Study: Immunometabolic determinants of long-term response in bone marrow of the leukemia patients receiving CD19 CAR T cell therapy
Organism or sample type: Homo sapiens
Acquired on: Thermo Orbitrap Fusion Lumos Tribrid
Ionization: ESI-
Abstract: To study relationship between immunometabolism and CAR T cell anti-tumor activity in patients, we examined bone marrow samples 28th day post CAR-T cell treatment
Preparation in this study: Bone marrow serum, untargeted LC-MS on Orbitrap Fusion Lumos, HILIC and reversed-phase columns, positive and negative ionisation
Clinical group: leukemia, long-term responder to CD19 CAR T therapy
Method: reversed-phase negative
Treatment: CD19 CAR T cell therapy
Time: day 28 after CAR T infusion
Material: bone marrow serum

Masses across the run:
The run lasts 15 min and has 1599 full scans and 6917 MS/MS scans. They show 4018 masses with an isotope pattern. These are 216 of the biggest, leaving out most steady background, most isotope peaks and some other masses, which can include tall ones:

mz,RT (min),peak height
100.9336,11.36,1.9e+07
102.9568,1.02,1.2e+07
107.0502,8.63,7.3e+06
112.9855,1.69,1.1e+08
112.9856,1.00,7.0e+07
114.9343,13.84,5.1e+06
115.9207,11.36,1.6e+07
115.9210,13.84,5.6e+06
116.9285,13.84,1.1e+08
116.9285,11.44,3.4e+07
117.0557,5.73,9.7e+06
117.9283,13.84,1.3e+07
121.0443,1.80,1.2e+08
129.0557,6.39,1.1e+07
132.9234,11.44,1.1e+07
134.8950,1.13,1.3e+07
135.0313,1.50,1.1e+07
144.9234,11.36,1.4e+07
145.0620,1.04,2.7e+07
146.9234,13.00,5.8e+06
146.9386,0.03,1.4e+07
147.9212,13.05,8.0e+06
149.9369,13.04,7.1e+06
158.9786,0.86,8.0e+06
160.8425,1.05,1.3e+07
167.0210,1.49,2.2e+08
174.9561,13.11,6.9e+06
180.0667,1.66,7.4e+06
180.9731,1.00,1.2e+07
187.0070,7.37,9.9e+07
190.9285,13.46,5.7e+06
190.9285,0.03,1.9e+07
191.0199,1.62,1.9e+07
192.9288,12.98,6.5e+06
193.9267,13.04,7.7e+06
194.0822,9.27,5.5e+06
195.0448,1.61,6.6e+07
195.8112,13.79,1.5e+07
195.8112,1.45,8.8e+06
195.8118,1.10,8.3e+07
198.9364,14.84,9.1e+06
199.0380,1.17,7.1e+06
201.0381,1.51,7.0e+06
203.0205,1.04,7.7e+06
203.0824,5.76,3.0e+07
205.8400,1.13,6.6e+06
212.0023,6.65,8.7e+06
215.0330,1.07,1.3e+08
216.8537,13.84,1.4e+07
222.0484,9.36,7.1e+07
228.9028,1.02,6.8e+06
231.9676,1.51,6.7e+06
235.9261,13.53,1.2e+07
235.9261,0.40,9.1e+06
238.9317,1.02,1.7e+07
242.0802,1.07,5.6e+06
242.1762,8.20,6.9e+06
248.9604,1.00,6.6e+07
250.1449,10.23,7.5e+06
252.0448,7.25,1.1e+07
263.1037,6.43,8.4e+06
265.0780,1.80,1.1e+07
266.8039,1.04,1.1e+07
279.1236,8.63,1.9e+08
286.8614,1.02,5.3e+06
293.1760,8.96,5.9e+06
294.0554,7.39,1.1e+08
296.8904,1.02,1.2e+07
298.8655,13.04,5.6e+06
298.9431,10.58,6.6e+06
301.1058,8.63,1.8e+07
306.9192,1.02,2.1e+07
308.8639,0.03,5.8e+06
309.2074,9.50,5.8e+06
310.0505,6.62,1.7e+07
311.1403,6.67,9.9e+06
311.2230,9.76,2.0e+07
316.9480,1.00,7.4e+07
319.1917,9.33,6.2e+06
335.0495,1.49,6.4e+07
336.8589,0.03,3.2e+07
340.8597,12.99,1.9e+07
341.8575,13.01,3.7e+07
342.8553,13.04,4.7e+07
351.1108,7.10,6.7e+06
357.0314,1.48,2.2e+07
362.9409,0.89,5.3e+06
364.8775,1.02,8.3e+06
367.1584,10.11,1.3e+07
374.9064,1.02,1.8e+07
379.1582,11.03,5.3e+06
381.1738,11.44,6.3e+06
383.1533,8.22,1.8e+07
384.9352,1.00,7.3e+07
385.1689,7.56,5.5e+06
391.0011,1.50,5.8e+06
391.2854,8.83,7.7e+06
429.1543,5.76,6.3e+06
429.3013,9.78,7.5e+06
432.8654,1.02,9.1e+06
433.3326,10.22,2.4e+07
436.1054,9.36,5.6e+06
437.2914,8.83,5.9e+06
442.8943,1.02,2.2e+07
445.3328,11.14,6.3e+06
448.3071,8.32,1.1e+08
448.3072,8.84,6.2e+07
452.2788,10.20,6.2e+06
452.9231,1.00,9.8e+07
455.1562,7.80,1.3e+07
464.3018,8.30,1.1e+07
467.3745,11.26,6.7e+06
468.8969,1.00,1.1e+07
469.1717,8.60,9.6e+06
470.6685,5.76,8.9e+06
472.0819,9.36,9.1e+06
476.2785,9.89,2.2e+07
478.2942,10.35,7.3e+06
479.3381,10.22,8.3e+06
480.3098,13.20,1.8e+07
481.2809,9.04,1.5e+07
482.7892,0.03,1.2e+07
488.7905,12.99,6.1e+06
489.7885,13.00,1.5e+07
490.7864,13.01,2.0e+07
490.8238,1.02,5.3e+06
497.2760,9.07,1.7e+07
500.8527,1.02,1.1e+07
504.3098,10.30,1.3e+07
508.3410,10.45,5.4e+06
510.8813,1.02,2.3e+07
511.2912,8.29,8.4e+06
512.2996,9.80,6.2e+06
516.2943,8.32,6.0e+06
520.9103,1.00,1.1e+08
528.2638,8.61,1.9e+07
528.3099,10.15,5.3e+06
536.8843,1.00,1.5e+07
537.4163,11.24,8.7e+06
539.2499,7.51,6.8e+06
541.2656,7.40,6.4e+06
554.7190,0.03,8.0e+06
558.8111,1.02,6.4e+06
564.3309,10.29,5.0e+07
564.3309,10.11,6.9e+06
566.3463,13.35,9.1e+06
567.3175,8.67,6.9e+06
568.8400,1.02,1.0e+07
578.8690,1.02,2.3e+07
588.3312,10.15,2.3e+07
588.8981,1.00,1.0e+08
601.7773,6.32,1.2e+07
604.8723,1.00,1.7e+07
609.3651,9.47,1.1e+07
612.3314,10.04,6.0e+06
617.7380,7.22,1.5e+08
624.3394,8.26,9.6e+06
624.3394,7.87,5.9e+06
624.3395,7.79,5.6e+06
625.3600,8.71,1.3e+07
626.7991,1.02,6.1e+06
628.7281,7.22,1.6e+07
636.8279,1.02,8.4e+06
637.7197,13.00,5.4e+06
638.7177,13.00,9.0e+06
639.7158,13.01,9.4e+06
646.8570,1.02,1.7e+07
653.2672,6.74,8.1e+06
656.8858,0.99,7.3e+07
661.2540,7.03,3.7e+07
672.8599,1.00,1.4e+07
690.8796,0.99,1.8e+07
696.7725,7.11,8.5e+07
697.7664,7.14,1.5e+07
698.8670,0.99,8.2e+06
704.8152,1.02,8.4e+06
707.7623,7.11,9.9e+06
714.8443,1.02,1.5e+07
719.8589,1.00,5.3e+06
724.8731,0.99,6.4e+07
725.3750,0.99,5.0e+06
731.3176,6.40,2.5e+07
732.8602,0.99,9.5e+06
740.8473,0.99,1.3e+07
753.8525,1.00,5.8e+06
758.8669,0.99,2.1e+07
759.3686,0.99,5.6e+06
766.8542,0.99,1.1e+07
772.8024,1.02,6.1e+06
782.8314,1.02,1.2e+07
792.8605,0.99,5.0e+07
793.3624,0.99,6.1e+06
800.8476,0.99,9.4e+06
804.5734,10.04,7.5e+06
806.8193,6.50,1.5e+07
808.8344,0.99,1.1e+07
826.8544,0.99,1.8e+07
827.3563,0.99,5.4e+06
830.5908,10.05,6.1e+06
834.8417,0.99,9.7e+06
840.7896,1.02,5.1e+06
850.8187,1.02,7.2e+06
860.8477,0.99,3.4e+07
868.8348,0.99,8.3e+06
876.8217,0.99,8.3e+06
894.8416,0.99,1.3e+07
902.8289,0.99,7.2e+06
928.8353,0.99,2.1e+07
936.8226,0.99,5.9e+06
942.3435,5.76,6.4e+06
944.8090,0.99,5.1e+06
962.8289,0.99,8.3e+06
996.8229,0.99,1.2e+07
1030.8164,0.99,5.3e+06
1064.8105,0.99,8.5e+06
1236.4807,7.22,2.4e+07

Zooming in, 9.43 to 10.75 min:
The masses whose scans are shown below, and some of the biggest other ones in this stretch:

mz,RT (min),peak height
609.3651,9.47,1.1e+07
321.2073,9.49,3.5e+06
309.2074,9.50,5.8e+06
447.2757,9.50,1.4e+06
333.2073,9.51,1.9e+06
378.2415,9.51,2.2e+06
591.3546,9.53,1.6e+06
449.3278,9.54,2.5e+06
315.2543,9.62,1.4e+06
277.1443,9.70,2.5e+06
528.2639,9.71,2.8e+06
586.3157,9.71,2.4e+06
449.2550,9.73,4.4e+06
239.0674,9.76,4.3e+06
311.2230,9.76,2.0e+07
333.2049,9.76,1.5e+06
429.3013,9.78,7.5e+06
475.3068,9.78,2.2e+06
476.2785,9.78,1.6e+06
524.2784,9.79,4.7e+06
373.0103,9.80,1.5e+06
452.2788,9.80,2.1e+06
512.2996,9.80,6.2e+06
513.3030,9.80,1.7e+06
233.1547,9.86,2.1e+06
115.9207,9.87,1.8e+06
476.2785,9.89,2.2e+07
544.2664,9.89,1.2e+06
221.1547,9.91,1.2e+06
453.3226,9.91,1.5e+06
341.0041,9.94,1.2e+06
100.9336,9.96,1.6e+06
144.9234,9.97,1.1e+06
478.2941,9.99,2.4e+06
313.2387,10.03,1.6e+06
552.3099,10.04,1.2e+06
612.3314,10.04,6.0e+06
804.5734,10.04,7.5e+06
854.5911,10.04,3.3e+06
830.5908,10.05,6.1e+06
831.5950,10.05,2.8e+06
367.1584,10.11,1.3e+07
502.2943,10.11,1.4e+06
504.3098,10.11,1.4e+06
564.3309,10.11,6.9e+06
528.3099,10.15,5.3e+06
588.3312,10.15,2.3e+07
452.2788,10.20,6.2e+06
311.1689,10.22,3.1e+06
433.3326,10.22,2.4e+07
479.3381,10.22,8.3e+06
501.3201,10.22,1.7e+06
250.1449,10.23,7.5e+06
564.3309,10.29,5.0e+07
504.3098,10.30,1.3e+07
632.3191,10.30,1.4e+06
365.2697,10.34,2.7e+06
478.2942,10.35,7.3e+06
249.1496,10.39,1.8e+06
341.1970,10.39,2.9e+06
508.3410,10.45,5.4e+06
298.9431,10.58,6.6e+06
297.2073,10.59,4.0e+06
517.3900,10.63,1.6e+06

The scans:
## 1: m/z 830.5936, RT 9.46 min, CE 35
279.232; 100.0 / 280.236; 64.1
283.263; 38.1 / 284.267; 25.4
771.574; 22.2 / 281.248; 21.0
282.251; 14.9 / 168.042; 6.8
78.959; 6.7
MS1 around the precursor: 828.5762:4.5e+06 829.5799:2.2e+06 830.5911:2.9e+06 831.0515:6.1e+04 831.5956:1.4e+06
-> The ion is C45H85NO10P-. Class: Glycerophospholipids.
Peak assignments:
78.959 O3P-
168.042 C4H11NO4P-
279.232 C18H31O2-
281.248 C18H33O2-
283.263 C18H35O2-
771.574 C43H82NO8P-•

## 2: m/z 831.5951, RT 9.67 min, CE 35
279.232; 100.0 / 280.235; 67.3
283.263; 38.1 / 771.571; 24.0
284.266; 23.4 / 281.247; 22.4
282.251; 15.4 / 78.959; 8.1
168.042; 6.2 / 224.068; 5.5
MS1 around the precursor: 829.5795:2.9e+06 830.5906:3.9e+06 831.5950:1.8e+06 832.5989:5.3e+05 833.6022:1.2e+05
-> [M+HCOO]- of PC 36:2, C44H84NO8P. The selected precursor is its M+1 isotope peak.

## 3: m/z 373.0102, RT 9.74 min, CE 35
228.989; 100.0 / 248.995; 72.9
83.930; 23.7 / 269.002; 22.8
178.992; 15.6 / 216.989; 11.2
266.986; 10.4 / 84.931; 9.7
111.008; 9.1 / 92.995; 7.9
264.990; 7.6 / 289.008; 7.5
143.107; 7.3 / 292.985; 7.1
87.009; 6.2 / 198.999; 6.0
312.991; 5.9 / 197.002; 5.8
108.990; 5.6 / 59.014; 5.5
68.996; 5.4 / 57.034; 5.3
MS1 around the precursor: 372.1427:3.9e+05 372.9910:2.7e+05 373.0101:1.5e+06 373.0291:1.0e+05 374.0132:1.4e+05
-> Formula: undetermined. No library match.

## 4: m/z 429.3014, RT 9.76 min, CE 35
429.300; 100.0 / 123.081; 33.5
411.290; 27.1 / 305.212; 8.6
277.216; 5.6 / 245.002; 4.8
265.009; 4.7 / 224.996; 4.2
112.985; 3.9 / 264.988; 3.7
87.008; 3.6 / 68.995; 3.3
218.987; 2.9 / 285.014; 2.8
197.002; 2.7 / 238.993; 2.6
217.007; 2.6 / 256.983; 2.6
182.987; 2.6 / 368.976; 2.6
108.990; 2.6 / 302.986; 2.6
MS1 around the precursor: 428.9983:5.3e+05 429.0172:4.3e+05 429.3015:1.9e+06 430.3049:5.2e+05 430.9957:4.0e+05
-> The ion is C27H41O4-.

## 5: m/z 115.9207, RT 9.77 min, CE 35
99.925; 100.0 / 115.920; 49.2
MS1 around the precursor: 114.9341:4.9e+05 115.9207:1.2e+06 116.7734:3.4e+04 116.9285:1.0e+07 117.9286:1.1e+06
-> Reads as inorganic or metal-containing ion. A better scan would help confirm this.

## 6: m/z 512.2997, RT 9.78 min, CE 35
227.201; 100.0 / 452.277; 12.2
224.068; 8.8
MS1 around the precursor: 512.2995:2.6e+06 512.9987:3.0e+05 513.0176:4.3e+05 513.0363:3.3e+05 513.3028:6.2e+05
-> LPC 14:0, C22H46NO7P, [M+HCOO]-; lysophosphatidylcholine by its class-specific fragments. Branching and the place of the chain on the backbone are not determined.
Peak assignments:
224.068 C7H15NO5P-
227.201 C14H27O2-
452.277 C21H43NO7P- (loss of C2H4O2)

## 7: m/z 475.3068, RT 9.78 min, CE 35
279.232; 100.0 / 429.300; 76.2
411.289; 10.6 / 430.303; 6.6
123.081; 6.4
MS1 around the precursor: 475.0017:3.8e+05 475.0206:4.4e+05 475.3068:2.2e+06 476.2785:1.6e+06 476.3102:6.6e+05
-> The ion is C28H43O6-.
Peak assignments:
123.081 C8H11O-
279.232 C18H31O2-
411.289 C27H39O3- (loss of CH2O2 + H2O)
429.300 C27H41O4- (loss of CH2O2)

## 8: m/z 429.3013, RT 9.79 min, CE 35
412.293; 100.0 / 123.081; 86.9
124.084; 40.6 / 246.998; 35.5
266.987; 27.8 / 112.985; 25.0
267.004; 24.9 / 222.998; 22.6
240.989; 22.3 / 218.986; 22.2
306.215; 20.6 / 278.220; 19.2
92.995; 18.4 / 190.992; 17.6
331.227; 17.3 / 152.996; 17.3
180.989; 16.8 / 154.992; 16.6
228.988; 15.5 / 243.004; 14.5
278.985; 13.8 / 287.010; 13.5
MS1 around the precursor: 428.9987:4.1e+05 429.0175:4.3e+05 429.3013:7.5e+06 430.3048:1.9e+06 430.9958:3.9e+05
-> Tentative composition C27H41O4-. Some main peaks are unassigned, so the spectrum may be mixed.

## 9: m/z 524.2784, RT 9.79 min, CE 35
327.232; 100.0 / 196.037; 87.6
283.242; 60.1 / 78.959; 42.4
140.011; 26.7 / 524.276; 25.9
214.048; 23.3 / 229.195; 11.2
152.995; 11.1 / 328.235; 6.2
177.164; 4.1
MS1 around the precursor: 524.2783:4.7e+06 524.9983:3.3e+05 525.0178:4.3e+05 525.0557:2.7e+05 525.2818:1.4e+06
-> Fragments are those of a lysophosphatidylethanolamine. Mass fits LPE 22:6, C27H44NO7P, as [M-H]-.
Peak assignments:
78.959 O3P-
140.011 C2H7NO4P-
152.995 C3H6O5P-
177.164 C13H21-
196.037 C5H11NO5P-
214.048 C5H13NO6P-
229.195 C17H25-
283.242 C21H31-
327.232 C22H31O2-
524.276 C27H43NO7P- (precursor)

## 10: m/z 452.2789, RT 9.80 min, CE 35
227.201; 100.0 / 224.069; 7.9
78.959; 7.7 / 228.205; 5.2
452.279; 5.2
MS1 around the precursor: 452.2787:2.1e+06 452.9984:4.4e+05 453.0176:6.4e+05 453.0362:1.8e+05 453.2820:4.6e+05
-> Likely formula C21H44NO7P ([M-H]-, ion C21H43NO7P-). Class: Glycerophospholipids.
Peak assignments:
78.959 O3P-
224.069 C7H15NO5P-
227.201 C14H27O2-
452.279 C21H43NO7P- (precursor)

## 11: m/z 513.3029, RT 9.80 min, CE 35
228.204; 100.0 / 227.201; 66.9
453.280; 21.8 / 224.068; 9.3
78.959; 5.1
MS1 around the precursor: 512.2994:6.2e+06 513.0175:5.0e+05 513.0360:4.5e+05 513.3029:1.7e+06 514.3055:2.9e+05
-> The ion is C23H47NO9P-. The selected precursor is its M+1 isotope peak.

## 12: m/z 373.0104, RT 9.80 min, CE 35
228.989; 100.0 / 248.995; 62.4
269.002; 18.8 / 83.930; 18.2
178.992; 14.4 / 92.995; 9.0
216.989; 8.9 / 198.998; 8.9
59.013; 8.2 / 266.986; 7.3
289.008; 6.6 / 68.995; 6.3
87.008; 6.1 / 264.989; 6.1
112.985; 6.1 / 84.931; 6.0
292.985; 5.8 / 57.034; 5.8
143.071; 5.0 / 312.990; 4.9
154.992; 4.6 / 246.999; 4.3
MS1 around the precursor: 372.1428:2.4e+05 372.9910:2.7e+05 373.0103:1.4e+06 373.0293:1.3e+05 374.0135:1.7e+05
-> Formula: undetermined. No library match.

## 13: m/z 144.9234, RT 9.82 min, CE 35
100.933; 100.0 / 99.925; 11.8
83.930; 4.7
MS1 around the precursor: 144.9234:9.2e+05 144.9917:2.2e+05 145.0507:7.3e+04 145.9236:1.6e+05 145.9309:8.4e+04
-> Reads as inorganic or metal-containing ion.

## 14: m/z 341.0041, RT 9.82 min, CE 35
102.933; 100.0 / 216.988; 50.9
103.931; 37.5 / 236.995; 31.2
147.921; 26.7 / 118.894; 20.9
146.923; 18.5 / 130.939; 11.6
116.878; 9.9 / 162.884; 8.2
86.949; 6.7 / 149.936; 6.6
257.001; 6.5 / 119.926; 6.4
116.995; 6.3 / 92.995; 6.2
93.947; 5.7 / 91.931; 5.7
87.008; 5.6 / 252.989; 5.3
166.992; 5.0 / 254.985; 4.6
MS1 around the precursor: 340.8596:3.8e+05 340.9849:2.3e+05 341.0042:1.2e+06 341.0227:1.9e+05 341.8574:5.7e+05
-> Reads as nickel adduct ion (NiC10H11N4O6-).

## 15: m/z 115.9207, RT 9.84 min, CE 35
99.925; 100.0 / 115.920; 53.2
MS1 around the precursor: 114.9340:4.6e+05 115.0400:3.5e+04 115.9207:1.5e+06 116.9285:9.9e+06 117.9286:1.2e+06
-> Reads as inorganic or metal-containing ion. A better scan would help confirm this.

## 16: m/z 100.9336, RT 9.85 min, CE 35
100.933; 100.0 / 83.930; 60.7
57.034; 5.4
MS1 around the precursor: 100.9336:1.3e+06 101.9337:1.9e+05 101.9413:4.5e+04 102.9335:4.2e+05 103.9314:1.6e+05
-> Reads as inorganic or metal-containing ion.

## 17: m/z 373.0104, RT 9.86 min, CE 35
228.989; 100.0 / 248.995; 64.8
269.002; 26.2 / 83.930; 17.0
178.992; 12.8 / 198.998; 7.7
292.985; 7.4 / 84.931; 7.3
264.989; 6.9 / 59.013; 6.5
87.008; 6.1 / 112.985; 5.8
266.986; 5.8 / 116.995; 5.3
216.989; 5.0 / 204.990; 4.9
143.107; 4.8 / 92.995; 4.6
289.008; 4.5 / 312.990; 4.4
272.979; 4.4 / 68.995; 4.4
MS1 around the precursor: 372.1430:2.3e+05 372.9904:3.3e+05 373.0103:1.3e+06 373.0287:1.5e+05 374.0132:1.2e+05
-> Candidate ion formulas, none certain: C16H9ClF3O5- 0.19. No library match.

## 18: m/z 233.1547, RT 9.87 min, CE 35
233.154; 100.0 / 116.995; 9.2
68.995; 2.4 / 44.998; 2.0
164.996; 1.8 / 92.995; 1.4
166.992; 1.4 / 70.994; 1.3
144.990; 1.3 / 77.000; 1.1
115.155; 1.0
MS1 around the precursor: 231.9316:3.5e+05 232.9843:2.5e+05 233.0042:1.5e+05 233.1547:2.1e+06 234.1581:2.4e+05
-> The ion is C15H21O2-.

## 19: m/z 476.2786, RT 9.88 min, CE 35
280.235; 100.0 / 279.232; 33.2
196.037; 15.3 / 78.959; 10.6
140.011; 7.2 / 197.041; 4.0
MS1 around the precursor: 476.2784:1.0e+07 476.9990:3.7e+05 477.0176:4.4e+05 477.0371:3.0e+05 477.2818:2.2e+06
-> LPE 18:2, C23H44NO7P, [M-H]-; lysophosphatidylethanolamine by its class-specific fragments.
Peak assignments:
78.959 O3P-
140.011 C2H7NO4P-
196.037 C5H11NO5P-
279.232 C18H31O2-

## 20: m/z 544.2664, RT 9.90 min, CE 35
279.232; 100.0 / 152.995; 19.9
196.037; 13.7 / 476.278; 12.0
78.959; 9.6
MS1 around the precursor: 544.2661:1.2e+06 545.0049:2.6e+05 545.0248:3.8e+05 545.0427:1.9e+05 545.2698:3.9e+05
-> Appears at about the same time as scan 19, and together they fit one molecule, C23H44NO7P, as [M-H]- there and [M-H+HCOONa]- here. Likely the lipid LPE 18:2 (C23H44NO7P, [M-H+HCOONa]-). Another ion of the same compound would help confirm this.
Peak assignments:
78.959 O3P-
279.232 C18H31O2-

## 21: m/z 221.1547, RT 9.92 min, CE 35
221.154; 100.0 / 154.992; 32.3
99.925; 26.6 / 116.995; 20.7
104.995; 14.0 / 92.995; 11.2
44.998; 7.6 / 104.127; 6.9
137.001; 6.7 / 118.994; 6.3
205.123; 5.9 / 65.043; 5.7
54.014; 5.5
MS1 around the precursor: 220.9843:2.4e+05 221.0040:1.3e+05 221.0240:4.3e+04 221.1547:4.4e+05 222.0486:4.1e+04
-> Likely formula C14H22O2 ([M-H]-, ion C14H21O2-). Some main peaks are unassigned, so the spectrum may be mixed.

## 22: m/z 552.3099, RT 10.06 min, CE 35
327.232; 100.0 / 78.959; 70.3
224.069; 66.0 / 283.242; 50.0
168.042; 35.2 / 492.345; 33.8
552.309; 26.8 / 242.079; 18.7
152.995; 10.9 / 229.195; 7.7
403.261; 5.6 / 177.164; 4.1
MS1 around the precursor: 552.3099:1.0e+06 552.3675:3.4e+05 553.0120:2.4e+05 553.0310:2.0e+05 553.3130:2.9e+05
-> The ion is C29H47NO7P-. Class: Glycerophospholipids. A better scan would help confirm this. The spectrum may be mixed.
Peak assignments:
78.959 O3P-
152.995 C3H6O5P-
168.042 C4H11NO4P-
177.164 C13H21-
224.069 C7H15NO5P-
229.195 C17H25-
242.079 C7H17NO6P-
283.242 C21H31-
403.261 C21H40O5P-
552.309 C29H47NO7P- (precursor)

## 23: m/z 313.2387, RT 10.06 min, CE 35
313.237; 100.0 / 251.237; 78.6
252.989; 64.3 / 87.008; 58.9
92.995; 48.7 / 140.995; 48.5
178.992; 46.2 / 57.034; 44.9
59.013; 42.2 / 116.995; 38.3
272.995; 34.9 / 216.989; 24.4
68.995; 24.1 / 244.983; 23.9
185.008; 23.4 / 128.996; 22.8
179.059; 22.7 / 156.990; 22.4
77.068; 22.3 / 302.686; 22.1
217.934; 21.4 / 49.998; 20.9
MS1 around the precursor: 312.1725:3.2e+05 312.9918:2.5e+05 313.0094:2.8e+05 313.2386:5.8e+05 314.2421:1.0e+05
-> The ion is C18H33O4-. Some main peaks are unassigned, so the spectrum may be mixed. The spectrum may be mixed.

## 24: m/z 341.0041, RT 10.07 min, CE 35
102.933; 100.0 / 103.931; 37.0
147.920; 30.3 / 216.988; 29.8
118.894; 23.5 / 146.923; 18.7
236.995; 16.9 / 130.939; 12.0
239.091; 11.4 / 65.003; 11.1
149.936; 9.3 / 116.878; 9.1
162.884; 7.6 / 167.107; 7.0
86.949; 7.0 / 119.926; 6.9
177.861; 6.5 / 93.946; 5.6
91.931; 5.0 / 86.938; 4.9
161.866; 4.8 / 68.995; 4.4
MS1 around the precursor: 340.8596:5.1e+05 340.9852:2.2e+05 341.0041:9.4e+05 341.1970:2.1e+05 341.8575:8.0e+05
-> Reads as nickel adduct ion (NiC10H11N4O6-). The spectrum may be mixed.

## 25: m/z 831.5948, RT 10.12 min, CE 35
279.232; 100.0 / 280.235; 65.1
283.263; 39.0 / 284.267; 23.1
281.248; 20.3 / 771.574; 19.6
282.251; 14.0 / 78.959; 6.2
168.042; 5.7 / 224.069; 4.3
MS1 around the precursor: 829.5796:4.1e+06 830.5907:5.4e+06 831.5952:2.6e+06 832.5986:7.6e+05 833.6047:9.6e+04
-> Tentative composition C45H85NO10P-.

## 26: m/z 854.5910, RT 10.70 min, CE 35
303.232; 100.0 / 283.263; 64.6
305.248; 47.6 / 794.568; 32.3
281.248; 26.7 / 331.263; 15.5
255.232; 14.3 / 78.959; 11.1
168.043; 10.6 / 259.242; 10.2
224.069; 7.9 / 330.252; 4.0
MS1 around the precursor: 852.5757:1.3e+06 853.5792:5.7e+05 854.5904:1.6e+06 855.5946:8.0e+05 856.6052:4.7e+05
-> Lipid: PC 38:4 (C46H84NO8P, [M+HCOO]-).
Peak assignments:
78.959 O3P-
168.043 C4H11NO4P-
224.069 C7H15NO5P-
255.232 C16H31O2-
259.242 C19H31-
281.248 C18H33O2-
283.263 C18H35O2-
331.263 C22H35O2-
794.568 C45H81NO8P- (loss of C2H4O2)

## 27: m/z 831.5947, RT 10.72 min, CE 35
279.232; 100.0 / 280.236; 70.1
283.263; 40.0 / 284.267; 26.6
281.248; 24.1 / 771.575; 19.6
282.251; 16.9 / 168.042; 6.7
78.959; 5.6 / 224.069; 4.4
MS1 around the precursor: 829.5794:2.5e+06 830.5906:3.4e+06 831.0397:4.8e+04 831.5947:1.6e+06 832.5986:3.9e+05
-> Tentative composition C45H85NO10P-.

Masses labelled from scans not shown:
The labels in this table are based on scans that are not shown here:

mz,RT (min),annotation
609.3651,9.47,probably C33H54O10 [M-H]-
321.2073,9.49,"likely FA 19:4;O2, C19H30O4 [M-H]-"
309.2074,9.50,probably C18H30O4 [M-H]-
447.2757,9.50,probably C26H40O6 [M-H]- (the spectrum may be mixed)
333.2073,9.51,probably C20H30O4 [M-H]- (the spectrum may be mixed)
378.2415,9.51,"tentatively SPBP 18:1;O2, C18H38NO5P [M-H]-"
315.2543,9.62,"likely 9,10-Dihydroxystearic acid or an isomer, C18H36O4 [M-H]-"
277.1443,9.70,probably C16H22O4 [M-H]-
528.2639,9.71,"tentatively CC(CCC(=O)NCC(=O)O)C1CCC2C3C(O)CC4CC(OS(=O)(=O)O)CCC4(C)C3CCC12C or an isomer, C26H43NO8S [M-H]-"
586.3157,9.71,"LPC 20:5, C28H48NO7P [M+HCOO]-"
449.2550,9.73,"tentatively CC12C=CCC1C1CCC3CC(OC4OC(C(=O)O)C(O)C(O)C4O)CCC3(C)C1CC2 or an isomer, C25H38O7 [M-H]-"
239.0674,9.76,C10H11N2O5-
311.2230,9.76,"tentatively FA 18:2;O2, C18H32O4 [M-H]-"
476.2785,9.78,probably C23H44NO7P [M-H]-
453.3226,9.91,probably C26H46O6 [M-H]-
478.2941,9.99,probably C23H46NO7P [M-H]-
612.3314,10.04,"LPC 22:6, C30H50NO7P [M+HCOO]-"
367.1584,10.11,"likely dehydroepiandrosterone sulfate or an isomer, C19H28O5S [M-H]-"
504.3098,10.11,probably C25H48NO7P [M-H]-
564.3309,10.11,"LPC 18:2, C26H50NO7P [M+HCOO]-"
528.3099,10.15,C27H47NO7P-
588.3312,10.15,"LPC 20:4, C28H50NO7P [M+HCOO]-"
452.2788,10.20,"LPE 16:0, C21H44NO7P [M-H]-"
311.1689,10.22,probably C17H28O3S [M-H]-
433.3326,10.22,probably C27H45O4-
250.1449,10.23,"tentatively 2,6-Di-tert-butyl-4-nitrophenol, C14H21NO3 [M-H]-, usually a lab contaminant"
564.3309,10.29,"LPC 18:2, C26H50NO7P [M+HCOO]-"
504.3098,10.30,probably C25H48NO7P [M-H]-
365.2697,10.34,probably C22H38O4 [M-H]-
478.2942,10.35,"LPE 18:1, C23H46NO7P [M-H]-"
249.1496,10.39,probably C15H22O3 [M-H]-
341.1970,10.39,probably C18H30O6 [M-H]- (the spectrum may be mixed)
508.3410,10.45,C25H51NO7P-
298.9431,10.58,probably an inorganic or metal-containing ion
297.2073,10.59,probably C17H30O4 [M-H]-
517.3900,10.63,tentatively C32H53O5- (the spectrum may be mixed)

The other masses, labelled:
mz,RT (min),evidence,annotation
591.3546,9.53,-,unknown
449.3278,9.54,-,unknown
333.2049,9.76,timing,probably [M+Na-2H]- of the molecule that gives 311.2230 (tentatively FA 18:2;O2)
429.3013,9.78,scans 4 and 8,probably C27H41O4-
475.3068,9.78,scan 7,C28H43O6-
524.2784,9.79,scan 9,"LPE 22:6, C27H44NO7P [M-H]-"
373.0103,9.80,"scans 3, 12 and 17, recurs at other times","unknown (perhaps background, or a peak's tail)"
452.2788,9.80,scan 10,probably C21H44NO7P [M-H]-
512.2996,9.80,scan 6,"LPC 14:0, C22H46NO7P [M+HCOO]-"
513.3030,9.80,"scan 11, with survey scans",probably an isotope peak of 512.2996
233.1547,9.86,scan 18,probably C15H21O2-
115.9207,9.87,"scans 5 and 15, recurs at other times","probably an inorganic or metal-containing ion (perhaps background, or a peak's tail)"
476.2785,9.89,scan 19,"LPE 18:2, C23H44NO7P [M-H]-"
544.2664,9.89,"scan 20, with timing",probably [M-H+HCOONa]- of the molecule that gives 476.2785 (LPE 18:2)
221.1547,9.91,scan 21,probably C14H22O2 [M-H]- (the spectrum may be mixed)
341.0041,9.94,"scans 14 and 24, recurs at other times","probably a nickel adduct ion (perhaps background, or a peak's tail)"
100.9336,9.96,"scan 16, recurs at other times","probably an inorganic or metal-containing ion (perhaps background, or a peak's tail)"
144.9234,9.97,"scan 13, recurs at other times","probably an inorganic or metal-containing ion (perhaps background, or a peak's tail)"
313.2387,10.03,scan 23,probably C18H33O4- (the spectrum may be mixed)
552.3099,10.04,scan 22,probably C29H47NO7P- (the spectrum may be mixed)
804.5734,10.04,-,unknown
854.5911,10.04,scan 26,"PC 38:4, C46H84NO8P [M+HCOO]-"
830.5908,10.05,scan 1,C45H85NO10P-
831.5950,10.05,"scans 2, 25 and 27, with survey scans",probably an isotope peak of 830.5908
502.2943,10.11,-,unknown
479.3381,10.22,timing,probably [M+HCOO]- of the molecule that gives 433.3326 (C27H46O4)
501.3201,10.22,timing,probably [M-H+HCOONa]- of the molecule that gives 433.3326 (C27H46O4)
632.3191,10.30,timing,probably [M+HCOO+HCOONa]- of the molecule that gives 564.3309 (LPC 18:2)

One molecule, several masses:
- At 9.76 min, 2 masses probably come from one molecule, tentatively FA 18:2;O2 (C18H32O4): 311.2230 [M-H]- and 333.2049 [M+Na-2H]-.
- At 9.89 min, 2 masses probably come from one molecule, LPE 18:2 (C23H44NO7P): 476.2785 [M-H]- and 544.2664 [M-H+HCOONa]-.
- At 10.22 min, 3 masses probably come from one molecule, C27H46O4: 433.3326 [M-H]-, 479.3381 [M+HCOO]- and 501.3201 [M-H+HCOONa]-.
- At 10.29 min, 2 masses probably come from one molecule, LPC 18:2 (C26H50NO7P): 564.3309 [M+HCOO]- and 632.3191 [M+HCOO+HCOONa]-.